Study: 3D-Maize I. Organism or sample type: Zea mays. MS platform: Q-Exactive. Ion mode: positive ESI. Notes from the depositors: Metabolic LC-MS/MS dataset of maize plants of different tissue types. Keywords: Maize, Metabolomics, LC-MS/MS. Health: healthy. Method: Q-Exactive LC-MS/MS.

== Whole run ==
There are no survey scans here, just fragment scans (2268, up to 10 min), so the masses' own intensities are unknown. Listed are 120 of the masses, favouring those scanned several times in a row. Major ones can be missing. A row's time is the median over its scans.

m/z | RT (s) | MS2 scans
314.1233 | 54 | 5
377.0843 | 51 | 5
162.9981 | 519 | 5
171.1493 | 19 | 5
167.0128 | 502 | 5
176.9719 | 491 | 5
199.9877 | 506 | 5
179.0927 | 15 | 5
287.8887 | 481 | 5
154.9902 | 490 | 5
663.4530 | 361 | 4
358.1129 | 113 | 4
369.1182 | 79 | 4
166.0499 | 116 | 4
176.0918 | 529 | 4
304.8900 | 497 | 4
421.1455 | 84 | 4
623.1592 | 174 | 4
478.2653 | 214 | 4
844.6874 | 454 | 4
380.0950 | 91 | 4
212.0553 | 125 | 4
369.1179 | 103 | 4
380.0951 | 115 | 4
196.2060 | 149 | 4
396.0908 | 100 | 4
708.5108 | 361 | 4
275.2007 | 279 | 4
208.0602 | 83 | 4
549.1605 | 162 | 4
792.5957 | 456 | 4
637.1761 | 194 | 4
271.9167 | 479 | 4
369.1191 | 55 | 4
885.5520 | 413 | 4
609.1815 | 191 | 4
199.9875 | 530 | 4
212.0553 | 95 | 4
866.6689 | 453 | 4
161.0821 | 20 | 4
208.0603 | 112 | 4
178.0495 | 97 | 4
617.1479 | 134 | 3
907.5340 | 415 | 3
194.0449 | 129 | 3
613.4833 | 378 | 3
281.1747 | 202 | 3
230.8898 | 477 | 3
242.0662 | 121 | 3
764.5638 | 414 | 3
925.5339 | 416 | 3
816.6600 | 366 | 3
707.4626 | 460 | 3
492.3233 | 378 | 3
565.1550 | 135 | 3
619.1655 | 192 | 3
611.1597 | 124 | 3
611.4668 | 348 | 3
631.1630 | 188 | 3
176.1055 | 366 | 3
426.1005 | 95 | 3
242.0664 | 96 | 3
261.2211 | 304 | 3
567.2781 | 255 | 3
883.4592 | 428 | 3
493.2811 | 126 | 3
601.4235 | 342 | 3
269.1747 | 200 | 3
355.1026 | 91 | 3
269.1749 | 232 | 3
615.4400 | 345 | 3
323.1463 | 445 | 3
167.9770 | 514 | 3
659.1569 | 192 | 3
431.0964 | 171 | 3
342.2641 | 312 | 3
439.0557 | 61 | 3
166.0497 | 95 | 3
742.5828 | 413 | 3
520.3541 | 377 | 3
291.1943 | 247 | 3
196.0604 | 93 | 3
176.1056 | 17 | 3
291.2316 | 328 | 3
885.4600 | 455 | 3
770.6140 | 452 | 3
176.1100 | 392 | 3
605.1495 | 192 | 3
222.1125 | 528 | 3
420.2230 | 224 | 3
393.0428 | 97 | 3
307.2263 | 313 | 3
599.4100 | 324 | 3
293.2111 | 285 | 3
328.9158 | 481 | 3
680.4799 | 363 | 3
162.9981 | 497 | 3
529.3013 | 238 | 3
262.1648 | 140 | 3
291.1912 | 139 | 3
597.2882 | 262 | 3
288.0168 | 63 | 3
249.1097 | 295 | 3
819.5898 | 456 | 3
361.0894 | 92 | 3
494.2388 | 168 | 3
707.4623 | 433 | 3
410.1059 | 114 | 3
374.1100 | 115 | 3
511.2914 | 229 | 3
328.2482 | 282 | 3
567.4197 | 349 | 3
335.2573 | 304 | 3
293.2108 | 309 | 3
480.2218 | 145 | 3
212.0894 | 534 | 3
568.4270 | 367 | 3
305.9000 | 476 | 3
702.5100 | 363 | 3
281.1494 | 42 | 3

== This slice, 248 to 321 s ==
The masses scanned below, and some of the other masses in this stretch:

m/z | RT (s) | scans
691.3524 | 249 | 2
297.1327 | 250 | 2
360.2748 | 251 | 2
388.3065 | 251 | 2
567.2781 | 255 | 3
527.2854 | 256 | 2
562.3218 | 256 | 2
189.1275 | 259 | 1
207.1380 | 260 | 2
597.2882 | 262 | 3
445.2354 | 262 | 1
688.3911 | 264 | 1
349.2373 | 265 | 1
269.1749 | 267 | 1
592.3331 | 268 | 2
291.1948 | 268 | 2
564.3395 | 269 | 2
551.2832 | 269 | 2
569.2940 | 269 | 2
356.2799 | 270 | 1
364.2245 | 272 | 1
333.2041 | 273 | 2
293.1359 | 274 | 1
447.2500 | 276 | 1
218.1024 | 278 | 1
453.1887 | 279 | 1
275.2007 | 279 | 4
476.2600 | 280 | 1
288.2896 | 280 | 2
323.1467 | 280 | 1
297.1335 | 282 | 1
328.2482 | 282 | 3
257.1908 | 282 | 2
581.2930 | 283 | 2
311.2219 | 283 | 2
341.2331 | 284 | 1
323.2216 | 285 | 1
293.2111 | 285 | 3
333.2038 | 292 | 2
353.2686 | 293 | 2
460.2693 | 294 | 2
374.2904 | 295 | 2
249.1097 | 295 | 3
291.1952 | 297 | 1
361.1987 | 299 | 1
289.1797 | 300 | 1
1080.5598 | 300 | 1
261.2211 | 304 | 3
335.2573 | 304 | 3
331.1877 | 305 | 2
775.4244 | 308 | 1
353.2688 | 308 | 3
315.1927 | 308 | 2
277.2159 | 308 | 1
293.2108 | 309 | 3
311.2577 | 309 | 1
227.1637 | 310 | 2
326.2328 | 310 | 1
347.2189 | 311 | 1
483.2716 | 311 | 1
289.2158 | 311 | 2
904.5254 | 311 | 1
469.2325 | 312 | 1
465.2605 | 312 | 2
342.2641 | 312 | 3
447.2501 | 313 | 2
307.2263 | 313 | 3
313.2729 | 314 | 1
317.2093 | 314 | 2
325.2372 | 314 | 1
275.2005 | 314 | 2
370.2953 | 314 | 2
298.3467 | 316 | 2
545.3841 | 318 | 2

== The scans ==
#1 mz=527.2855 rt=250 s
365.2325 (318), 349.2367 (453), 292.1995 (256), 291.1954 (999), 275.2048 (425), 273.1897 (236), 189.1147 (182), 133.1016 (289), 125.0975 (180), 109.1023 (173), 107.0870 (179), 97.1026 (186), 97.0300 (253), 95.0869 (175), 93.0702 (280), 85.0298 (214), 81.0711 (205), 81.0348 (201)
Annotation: Neutral losses: C6H10O5 to 365.2325. Fragments with one fitting formula: 133.1016 C10H13+, 109.1023 C8H13+, 93.0702 C7H9+. Formula: undetermined. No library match.

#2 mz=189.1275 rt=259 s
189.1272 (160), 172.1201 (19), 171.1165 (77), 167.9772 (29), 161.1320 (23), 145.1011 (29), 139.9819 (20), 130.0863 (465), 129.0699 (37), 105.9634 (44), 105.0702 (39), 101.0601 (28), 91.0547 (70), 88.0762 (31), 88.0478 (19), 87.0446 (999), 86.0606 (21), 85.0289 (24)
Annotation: Ion formula C13H17O+; adduct and structure open. Another ion of the same compound would help confirm this. Some main peaks are unassigned, so the spectrum may be mixed.

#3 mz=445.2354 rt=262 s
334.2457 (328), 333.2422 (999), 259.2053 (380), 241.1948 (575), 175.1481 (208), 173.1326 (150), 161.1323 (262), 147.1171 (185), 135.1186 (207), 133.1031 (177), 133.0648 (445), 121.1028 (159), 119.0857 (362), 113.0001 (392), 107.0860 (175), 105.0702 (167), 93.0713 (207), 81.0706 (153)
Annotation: Ion C22H38O7P+, likely [M+H]+ of C22H37O7P; structure open. Estimated probability 0.85.
Assigned peaks: 81.0706 = C6H9+; 105.0702 = C8H9+; 107.0860 = C8H11+; 113.0001 = CH6O4P+; 119.0857 = C9H11+; 133.0648 = C9H9O+; 147.1171 = C11H15+; 161.1323 = C12H17+; 173.1326 = C13H17+; 175.1481 = C13H19+; 241.1948 = C18H25+; 259.2053 = C18H27O+; 333.2422 = C21H33O3+
Chance of each structure for C22H37O7P [M+H]+: CCC=CCC=CCC=CCC=CCCCCC(=O)OCC(O)COP(=O)(O)OC (in silico) (0.08); CCC=CCC=CCC=CCC=CCCCCC(=O)OC(CO)COP(=O)(O)OC (in silico) (0.03); not listed (0.89)

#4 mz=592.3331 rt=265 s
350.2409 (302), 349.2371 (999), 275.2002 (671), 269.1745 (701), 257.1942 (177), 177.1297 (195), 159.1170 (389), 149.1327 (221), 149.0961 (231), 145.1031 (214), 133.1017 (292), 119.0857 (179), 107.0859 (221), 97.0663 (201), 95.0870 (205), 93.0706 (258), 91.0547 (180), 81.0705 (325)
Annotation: Fragments with one fitting formula: 159.1170 C12H15+, 149.1327 C11H17+, 133.1017 C10H13+, 119.0857 C9H11+, 107.0859 C8H11+, 93.0706 C7H9+, 91.0547 C7H7+, 81.0705 C6H9+. Formula: undetermined. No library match.

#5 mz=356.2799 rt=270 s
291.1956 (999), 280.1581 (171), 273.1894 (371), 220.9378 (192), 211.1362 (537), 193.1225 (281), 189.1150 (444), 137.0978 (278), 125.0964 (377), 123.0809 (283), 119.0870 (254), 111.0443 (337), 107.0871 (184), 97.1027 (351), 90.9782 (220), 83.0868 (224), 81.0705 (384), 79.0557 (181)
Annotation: Best ion formula, uncertain: C20H38NO4+. Another ion of the same compound would help confirm this. Some main peaks are unassigned, so the spectrum may be mixed.

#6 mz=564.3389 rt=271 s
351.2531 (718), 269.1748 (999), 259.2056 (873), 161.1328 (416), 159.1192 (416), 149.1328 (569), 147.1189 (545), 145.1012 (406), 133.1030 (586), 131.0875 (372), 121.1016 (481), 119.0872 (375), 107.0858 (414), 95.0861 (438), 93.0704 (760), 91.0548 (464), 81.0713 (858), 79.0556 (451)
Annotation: Ion C27H50NO11+, likely [M+NH4]+ of C27H46O11; structure open. Estimated probability 0.80.
Assigned peaks: 91.0548 = C7H7+; 93.0704 = C7H9+; 95.0861 = C7H11+; 107.0858 = C8H11+; 145.1012 = C11H13+; 149.1328 = C11H17+; 161.1328 = C12H17+; 259.2056 = C18H27O+; 269.1748 = C15H25O4+; 351.2531 = C21H35O4+

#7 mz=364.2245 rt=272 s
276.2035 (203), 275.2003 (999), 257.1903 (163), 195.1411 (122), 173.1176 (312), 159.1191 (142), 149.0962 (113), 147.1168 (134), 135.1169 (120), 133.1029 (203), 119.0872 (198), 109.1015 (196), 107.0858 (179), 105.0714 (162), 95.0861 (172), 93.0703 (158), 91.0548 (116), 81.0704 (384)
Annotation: Best ion formula, uncertain: C18H35ClNO4+. Estimated probability 0.74.
Assigned peaks: 81.0704 = C6H9+; 91.0548 = C7H7+; 93.0703 = C7H9+; 95.0861 = C7H11+; 107.0858 = C8H11+; 109.1015 = C8H13+; 135.1169 = C10H15+; 147.1168 = C11H15+; 149.0962 = C10H13O+; 173.1176 = C9H17O3+

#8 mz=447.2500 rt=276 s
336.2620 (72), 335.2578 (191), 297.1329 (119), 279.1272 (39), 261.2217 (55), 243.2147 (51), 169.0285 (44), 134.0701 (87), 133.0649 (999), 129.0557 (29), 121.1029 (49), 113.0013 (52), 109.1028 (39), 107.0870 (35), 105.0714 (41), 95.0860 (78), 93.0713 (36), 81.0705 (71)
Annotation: Best ion formula, uncertain: C22H40O7P+. Estimated probability 0.54.
Assigned peaks: 81.0705 = C6H9+; 95.0860 = C7H11+; 133.0649 = C9H9O+; 261.2217 = C18H29O+; 335.2578 = C21H35O3+
Chance of each structure for C22H39O7P [M+H]+: CCC=CCC=CCC=CCCCCCCCC(=O)OCC(O)COP(=O)(O)OC (in silico) (0.17); not listed (0.83)

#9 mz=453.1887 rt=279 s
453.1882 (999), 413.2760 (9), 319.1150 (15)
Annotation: Best ion formula, uncertain: C24H30NaO7+. A better scan would help confirm this. Estimated probability 0.90.
Assigned peaks: 319.1150 = C15H20NaO6+; 453.1882 = C24H30NaO7+ precursor

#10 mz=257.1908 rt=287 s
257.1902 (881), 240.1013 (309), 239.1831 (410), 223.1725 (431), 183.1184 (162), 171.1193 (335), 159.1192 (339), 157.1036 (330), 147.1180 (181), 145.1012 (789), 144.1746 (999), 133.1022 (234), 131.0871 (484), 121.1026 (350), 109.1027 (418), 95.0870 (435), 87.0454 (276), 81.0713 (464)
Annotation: Best ion formula, uncertain: C18H25O+.

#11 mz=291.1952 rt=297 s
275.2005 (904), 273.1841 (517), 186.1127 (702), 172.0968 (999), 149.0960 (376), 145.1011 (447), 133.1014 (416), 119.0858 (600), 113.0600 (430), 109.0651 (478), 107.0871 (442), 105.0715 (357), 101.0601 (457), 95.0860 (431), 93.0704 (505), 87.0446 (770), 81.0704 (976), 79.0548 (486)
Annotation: Fragments with one fitting formula: 145.1011 C11H13+, 133.1014 C10H13+, 119.0858 C9H11+, 109.0651 C7H9O+, 101.0601 C5H9O2+, 95.0860 C7H11+, 93.0704 C7H9+, 87.0446 C4H7O2+, 81.0704 C6H9+, 79.0548 C6H7+. Formula: undetermined. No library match.

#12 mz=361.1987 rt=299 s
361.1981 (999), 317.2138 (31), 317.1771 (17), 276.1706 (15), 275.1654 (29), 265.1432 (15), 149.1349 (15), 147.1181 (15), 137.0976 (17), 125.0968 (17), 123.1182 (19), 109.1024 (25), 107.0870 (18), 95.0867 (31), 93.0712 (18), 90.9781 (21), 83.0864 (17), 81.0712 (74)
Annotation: Best ion formula, uncertain: C19H30NaO5+. A better scan would help confirm this.

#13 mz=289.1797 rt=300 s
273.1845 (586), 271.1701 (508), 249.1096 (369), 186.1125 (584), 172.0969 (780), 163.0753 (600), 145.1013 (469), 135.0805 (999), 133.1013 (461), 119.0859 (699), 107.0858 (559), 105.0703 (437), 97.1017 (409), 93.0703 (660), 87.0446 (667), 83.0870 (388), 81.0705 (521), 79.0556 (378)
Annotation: Neutral losses: H2O to 271.1701. Fragments with one fitting formula: 145.1013 C11H13+, 133.1013 C10H13+, 119.0859 C9H11+, 107.0858 C8H11+, 105.0703 C8H9+, 97.1017 C7H13+, 93.0703 C7H9+, 87.0446 C4H7O2+, 81.0705 C6H9+. Formula: undetermined. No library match.

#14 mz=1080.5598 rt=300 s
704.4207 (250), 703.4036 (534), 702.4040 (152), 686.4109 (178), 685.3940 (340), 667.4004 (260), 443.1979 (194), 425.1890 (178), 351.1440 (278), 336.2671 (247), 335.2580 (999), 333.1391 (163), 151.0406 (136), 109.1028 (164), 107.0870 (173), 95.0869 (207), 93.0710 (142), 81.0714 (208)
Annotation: Ion C51H86NO23+, likely [M+NH4]+ of C51H82O23; structure open. Estimated probability 0.77.
Assigned peaks: 93.0710 = C7H9+; 333.1391 = C11H25O11+; 335.2580 = C21H35O3+; 336.2671 = C21H36O3+•; 351.1440 = C18H23O7+; 425.1890 = C32H25O+; 686.4109 = C35H60NO12+; 703.4036 = C39H59O11+

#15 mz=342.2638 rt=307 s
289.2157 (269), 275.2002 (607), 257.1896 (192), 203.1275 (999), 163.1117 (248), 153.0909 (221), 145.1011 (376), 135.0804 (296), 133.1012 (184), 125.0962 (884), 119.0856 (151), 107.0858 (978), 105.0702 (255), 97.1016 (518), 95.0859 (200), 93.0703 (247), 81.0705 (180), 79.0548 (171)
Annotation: Ion formula C19H36NO4+; adduct and structure open. Estimated probability 0.98.
Assigned peaks: 79.0548 = C6H7+; 81.0705 = C6H9+; 93.0703 = C7H9+; 95.0859 = C7H11+; 97.1016 = C7H13+; 105.0702 = C8H9+; 107.0858 = C8H11+; 119.0856 = C9H11+; 125.0962 = C8H13O+; 133.1012 = C10H13+; 135.0804 = C9H11O+; 145.1011 = C11H13+; 153.0909 = C9H13O2+; 163.1117 = C11H15O+; 203.1275 = C10H19O4+; 257.1896 = C18H25O+; 275.2002 = C18H27O2+; 289.2157 = C19H29O2+

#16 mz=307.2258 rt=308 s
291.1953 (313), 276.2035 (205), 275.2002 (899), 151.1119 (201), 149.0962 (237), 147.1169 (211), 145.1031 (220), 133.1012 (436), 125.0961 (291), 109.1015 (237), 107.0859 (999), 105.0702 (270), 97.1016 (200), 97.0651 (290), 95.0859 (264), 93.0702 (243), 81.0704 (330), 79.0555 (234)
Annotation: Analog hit: FA 18:2;O3 | [M+H-2H2O]+ | delta +14.0157 | +CH2. Ion formula C19H31O3+. Probably one more CH2 (methylated form or homolog); the site is not known. The link is tentative.
Assigned peaks: 81.0704 = C6H9+; 93.0702 = C7H9+; 95.0859 = C7H11+; 97.0651 = C6H9O+; 97.1016 = C7H13+; 105.0702 = C8H9+; 107.0859 = C8H11+; 109.1015 = C8H13+; 125.0961 = C8H13O+; 133.1012 = C10H13+; 147.1169 = C11H15+; 149.0962 = C10H13O+; 151.1119 = C10H15O+; 275.2002 = C18H27O2+

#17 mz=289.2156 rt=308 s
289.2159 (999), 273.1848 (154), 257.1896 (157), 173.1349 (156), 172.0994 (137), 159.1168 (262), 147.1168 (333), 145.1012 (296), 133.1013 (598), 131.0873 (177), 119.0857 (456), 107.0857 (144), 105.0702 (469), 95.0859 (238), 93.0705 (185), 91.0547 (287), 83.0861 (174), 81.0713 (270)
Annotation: Ion formula C19H29O2+; adduct and structure open. Estimated probability 1.00.
Assigned peaks: 83.0861 = C6H11+; 91.0547 = C7H7+; 93.0705 = C7H9+; 95.0859 = C7H11+; 105.0702 = C8H9+; 107.0857 = C8H11+; 119.0857 = C9H11+; 133.1013 = C10H13+; 145.1012 = C11H13+; 147.1168 = C11H15+; 159.1168 = C12H15+; 257.1896 = C18H25O+; 273.1848 = C18H25O2+; 289.2159 = C19H29O2+ precursor

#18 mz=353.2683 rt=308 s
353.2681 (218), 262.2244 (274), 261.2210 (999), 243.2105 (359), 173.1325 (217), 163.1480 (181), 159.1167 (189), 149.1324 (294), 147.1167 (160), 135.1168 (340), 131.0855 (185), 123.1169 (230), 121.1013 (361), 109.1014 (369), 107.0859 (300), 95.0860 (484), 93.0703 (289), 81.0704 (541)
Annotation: Ion formula C21H37O4+; adduct and structure open. Estimated probability 1.00. Class: Fatty Acyls.
Assigned peaks: 81.0704 = C6H9+; 93.0703 = C7H9+; 95.0860 = C7H11+; 107.0859 = C8H11+; 109.1014 = C8H13+; 123.1169 = C9H15+; 131.0855 = C10H11+; 135.1168 = C10H15+; 147.1167 = C11H15+; 149.1324 = C11H17+; 159.1167 = C12H15+; 163.1480 = C12H19+; 173.1325 = C13H17+; 243.2105 = C18H27+; 261.2210 = C18H29O+; 353.2681 = C21H37O4+ precursor

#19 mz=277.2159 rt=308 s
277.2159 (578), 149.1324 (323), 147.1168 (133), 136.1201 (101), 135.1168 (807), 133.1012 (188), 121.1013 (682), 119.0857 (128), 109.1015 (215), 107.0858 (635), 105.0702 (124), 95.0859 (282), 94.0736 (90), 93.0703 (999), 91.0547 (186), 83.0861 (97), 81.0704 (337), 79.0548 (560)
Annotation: Ion formula C18H29O2+; adduct and structure open. Estimated probability 1.00.
Assigned peaks: 79.0548 = C6H7+; 81.0704 = C6H9+; 83.0861 = C6H11+; 91.0547 = C7H7+; 93.0703 = C7H9+; 95.0859 = C7H11+; 105.0702 = C8H9+; 107.0858 = C8H11+; 109.1015 = C8H13+; 119.0857 = C9H11+; 133.1012 = C10H13+; 135.1168 = C10H15+; 147.1168 = C11H15+; 149.1324 = C11H17+; 277.2159 = C18H29O2+ precursor

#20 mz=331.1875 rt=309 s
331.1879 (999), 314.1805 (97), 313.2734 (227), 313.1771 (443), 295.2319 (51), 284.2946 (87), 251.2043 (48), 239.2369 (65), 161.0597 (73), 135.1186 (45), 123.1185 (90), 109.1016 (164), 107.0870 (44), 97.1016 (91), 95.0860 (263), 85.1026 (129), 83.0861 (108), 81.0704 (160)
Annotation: Ion C18H28NaO4+, likely [M+Na]+ of C18H28O4; structure open. Estimated probability 0.96.
Assigned peaks: 81.0704 = C6H9+; 83.0861 = C6H11+; 95.0860 = C7H11+; 97.1016 = C7H13+; 109.1016 = C8H13+; 161.0597 = C10H9O2+; 313.1771 = C18H26NaO3+; 331.1879 = C18H28NaO4+ precursor

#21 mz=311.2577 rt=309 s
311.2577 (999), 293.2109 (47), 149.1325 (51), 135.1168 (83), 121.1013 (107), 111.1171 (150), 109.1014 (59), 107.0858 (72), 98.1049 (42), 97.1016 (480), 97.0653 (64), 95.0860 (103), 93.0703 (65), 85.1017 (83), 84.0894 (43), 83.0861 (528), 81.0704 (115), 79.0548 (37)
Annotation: Ion formula C19H35O3+; adduct and structure open. Estimated probability 1.00. Class: Glycerolipids.
Assigned peaks: 79.0548 = C6H7+; 81.0704 = C6H9+; 83.0861 = C6H11+; 85.1017 = C6H13+; 93.0703 = C7H9+; 95.0860 = C7H11+; 97.0653 = C6H9O+; 97.1016 = C7H13+; 107.0858 = C8H11+; 109.1014 = C8H13+; 111.1171 = C8H15+; 135.1168 = C10H15+; 149.1325 = C11H17+; 311.2577 = C19H35O3+ precursor

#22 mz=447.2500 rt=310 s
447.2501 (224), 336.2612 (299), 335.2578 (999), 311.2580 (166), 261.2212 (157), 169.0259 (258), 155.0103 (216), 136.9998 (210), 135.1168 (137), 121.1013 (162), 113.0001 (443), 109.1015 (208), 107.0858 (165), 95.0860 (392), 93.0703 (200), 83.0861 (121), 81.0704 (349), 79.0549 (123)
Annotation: Ion C22H40O7P+, likely [M+H]+ of C22H39O7P; structure open. Estimated probability 0.97. Class: Glycerophospholipids.
Assigned peaks: 79.0549 = C6H7+; 81.0704 = C6H9+; 83.0861 = C6H11+; 93.0703 = C7H9+; 95.0860 = C7H11+; 107.0858 = C8H11+; 109.1015 = C8H13+; 113.0001 = CH6O4P+; 135.1168 = C10H15+; 136.9998 = C3H6O4P+; 155.0103 = C3H8O5P+; 169.0259 = C4H10O5P+; 261.2212 = C18H29O+; 311.2580 = C19H35O3+; 335.2578 = C21H35O3+; 447.2501 = C22H40O7P+ precursor
Chance of each structure for C22H39O7P [M+H]+: CCC=CCC=CCC=CCCCCCCCC(=O)OCC(O)COP(=O)(O)OC (in silico) (0.11); CCC=CCC=CCC=CCCCCCCCC(=O)OC(CO)COP(=O)(O)OC (in silico) (0.04); not listed (0.85)

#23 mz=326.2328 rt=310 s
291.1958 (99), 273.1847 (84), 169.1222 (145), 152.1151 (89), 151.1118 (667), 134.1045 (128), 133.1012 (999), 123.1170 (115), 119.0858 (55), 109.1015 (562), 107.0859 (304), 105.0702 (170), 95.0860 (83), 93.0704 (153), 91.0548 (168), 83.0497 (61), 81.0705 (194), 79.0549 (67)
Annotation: Comes out with scan 20, and the two masses fit one molecule, C18H28O4, as [M+Na]+ there and [M+NH4]+ here. The ion is then C18H32NO4+.
Assigned peaks: 79.0549 = C6H7+; 81.0705 = C6H9+; 83.0497 = C5H7O+; 91.0548 = C7H7+; 93.0704 = C7H9+; 95.0860 = C7H11+; 105.0702 = C8H9+; 107.0859 = C8H11+; 109.1015 = C8H13+; 119.0858 = C9H11+; 123.1170 = C9H15+; 133.1012 = C10H13+; 151.1118 = C10H15O+; 169.1222 = C10H17O2+; 273.1847 = C18H25O2+; 291.1958 = C18H27O3+

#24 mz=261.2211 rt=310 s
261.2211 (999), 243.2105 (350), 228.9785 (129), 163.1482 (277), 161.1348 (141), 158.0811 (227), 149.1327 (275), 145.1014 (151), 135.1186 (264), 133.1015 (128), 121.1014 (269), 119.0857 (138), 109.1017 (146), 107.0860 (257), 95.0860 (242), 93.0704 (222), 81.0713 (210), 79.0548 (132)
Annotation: Ion formula C18H29O+; adduct and structure open. Estimated probability 1.00. Class: Fatty Acyls.
Assigned peaks: 79.0548 = C6H7+; 93.0704 = C7H9+; 95.0860 = C7H11+; 107.0860 = C8H11+; 109.1017 = C8H13+; 119.0857 = C9H11+; 133.1015 = C10H13+; 145.1014 = C11H13+; 149.1327 = C11H17+; 163.1482 = C12H19+; 243.2105 = C18H27+; 261.2211 = C18H29O+ precursor

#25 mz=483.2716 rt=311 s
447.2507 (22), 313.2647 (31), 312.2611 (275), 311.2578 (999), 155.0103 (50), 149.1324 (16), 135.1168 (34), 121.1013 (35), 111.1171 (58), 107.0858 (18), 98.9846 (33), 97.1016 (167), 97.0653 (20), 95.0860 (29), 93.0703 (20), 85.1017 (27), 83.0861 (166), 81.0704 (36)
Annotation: Ion C22H44O9P+, likely [M+H]+ of C22H43O9P; structure open. Estimated probability 0.97. Class: Glycerophospholipids.
Assigned peaks: 83.0861 = C6H11+; 97.1016 = C7H13+; 111.1171 = C8H15+; 155.0103 = C3H8O5P+; 311.2578 = C19H35O3+

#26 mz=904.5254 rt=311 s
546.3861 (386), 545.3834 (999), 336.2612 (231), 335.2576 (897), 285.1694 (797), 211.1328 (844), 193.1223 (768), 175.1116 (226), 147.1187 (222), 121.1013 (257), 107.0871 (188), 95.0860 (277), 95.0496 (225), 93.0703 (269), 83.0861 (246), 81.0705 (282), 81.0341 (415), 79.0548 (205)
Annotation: Ion C45H78NO17+, likely [M+NH4]+ of C45H74O17; structure open. Estimated probability 0.95.
Assigned peaks: 79.0548 = C6H7+; 81.0341 = C5H5O+; 81.0705 = C6H9+; 83.0861 = C6H11+; 93.0703 = C7H9+; 95.0496 = C6H7O+; 95.0860 = C7H11+; 175.1116 = C12H15O+; 193.1223 = C12H17O2+; 211.1328 = C12H19O3+; 285.1694 = C15H25O5+; 335.2576 = C21H35O3+; 545.3834 = C33H53O6+

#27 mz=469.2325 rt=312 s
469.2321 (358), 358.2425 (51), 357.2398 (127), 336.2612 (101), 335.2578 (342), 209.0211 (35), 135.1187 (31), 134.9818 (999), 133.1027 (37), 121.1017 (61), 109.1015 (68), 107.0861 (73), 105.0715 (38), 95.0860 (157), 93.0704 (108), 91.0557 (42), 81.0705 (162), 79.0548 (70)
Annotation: Appears at about the same time as scan 22, and together they fit one molecule, C22H39O7P, as [M+H]+ there and [M+Na]+ here. The ion is then C22H39NaO7P+.
Assigned peaks: 79.0548 = C6H7+; 81.0705 = C6H9+; 93.0704 = C7H9+; 95.0860 = C7H11+; 107.0861 = C8H11+; 109.1015 = C8H13+; 134.9818 = CH5NaO4P+; 469.2321 = C22H39NaO7P+ precursor

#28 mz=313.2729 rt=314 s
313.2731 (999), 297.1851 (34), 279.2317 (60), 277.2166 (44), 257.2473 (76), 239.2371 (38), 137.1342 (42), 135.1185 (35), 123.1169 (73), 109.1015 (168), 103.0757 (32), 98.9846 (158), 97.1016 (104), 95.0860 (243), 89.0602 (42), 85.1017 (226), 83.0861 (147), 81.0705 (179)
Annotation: A weak lead: MG 16:0, C19H38O4, [M+H-H2O]+. Estimated probability 0.53.
Assigned peaks: 81.0705 = C6H9+; 83.0861 = C6H11+; 85.1017 = C6H13+; 95.0860 = C7H11+; 97.1016 = C7H13+; 103.0757 = C5H11O2+; 109.1015 = C8H13+; 123.1169 = C9H15+; 239.2371 = C16H31O+; 257.2473 = C16H33O2+; 279.2317 = C18H31O2+; 313.2731 = C19H37O3+ precursor

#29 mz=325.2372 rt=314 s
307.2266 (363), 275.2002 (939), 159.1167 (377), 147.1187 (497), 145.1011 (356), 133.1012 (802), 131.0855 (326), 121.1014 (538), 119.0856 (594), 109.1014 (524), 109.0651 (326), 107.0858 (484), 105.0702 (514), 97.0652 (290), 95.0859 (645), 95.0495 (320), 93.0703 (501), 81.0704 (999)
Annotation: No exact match. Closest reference: FA 18:2;O3 ([M+H-H2O]+ 311.2217), shifted by +14.0157 (+CH2). Ion formula C19H33O4+. Suggests one more CH2 (methylated form or homolog). The formula is firmer than the structure.
Assigned peaks: 81.0704 = C6H9+; 93.0703 = C7H9+; 95.0495 = C6H7O+; 95.0859 = C7H11+; 97.0652 = C6H9O+; 105.0702 = C8H9+; 107.0858 = C8H11+; 109.0651 = C7H9O+; 109.1014 = C8H13+; 119.0856 = C9H11+; 131.0855 = C10H11+; 133.1012 = C10H13+; 145.1011 = C11H13+; 159.1167 = C12H15+; 275.2002 = C18H27O2+; 307.2266 = C19H31O3+

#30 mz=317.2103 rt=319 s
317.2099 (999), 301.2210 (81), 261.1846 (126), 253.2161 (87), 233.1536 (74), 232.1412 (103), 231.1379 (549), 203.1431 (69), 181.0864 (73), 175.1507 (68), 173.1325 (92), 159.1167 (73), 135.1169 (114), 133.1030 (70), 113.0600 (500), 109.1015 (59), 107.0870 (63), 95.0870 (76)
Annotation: Best ion formula, uncertain: C18H30NaO3+. A better scan would help confirm this. Estimated probability 0.57.
Assigned peaks: 109.1015 = C8H13+; 113.0600 = C6H9O2+; 135.1169 = C10H15+; 159.1167 = C12H15+; 173.1325 = C13H17+; 181.0864 = C10H13O3+; 203.1431 = C14H19O+; 233.1536 = C15H21O2+; 253.2161 = C16H29O2+; 317.2099 = C18H30NaO3+ precursor

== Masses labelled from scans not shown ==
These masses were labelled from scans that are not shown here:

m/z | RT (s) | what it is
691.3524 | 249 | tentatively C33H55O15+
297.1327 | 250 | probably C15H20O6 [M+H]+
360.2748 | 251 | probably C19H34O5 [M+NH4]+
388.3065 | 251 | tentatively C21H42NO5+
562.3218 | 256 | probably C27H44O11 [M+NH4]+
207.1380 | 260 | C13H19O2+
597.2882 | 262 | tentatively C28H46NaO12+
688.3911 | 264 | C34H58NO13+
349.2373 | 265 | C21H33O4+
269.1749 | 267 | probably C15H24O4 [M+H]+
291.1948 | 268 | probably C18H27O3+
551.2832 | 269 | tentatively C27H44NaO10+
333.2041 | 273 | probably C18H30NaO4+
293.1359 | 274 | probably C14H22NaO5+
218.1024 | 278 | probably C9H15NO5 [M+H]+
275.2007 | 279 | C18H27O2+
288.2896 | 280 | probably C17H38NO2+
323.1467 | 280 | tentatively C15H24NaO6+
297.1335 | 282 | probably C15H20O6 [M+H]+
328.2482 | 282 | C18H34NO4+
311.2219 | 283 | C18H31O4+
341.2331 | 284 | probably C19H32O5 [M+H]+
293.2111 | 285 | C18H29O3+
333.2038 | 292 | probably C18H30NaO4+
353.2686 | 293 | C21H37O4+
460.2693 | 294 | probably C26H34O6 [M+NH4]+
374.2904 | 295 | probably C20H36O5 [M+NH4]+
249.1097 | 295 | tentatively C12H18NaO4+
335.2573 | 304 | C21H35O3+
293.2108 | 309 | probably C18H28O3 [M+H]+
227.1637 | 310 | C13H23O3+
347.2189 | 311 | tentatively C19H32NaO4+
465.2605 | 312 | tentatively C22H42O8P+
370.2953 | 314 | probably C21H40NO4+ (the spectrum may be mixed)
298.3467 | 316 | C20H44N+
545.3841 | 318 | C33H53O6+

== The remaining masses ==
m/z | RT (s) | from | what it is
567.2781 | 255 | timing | probably [M+Na]+ of the molecule that gives 562.3218 (C27H44O11)
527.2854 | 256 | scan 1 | unlabelled
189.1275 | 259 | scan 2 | probably C13H17O+ (the spectrum may be mixed)
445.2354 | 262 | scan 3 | probably C22H37O7P [M+H]+
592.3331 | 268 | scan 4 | unlabelled
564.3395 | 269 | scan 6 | probably C27H46O11 [M+NH4]+
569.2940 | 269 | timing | probably [M+Na]+ of the molecule that gives 564.3395 (C27H46O11)
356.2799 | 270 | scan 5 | tentatively C20H38NO4+ (the spectrum may be mixed)
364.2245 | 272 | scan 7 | tentatively C18H35ClNO4+
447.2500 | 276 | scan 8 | tentatively C22H40O7P+
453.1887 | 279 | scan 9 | tentatively C24H30NaO7+
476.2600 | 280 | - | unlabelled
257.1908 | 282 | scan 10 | tentatively C18H25O+
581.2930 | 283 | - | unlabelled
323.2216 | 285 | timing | probably [M+H-H2O]+ of the molecule that gives 341.2331 (C19H32O5)
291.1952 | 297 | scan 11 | unlabelled
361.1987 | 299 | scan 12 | tentatively C19H30NaO5+
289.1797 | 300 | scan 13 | unlabelled
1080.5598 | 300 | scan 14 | probably C51H82O23 [M+NH4]+
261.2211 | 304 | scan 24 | C18H29O+
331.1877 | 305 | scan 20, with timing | probably [M+Na]+ of the molecule that gives 326.2328 (C18H28O4)
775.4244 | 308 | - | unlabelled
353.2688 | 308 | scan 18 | C21H37O4+
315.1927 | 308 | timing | probably [M+Na]+ of the molecule that gives 293.2108 (C18H28O3)
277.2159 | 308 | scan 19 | C18H29O2+
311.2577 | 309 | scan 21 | C19H35O3+
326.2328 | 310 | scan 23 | probably C18H28O4 [M+NH4]+
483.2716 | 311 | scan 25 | probably C22H43O9P [M+H]+
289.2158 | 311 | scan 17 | C19H29O2+
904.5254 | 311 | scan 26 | probably C45H74O17 [M+NH4]+
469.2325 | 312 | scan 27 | probably C22H39O7P [M+Na]+
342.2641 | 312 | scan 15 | C19H36NO4+
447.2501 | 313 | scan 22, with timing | probably [M+H]+ of the molecule that gives 469.2325 (C22H39O7P)
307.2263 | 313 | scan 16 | C19H31O3+
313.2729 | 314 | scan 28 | tentatively MG 16:0, C19H38O4 [M+H-H2O]+
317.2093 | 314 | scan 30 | tentatively C18H30NaO3+
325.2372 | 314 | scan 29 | C19H33O4+
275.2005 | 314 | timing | probably [M+H-H2O]+ of the molecule that gives 293.2108 (C18H28O3)

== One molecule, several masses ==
- At 256 s, 2 masses probably come from one molecule, C27H44O11: 562.3218 [M+NH4]+ and 567.2781 [M+Na]+.
- At 269 s, 2 masses probably come from one molecule, C27H46O11: 564.3395 [M+NH4]+ and 569.2940 [M+Na]+.
- At 284 s, 2 masses probably come from one molecule, C19H32O5: 341.2331 [M+H]+ and 323.2216 [M+H-H2O]+.
- At 309 s, 3 masses probably come from one molecule, C18H28O3: 293.2108 [M+H]+, 315.1927 [M+Na]+ and 275.2005 [M+H-H2O]+.
- At 310 s, 2 masses probably come from one molecule, C18H28O4: 326.2328 [M+NH4]+ and 331.1877 [M+Na]+.
- At 312 s, 2 masses probably come from one molecule, C22H39O7P: 469.2325 [M+Na]+ and 447.2501 [M+H]+.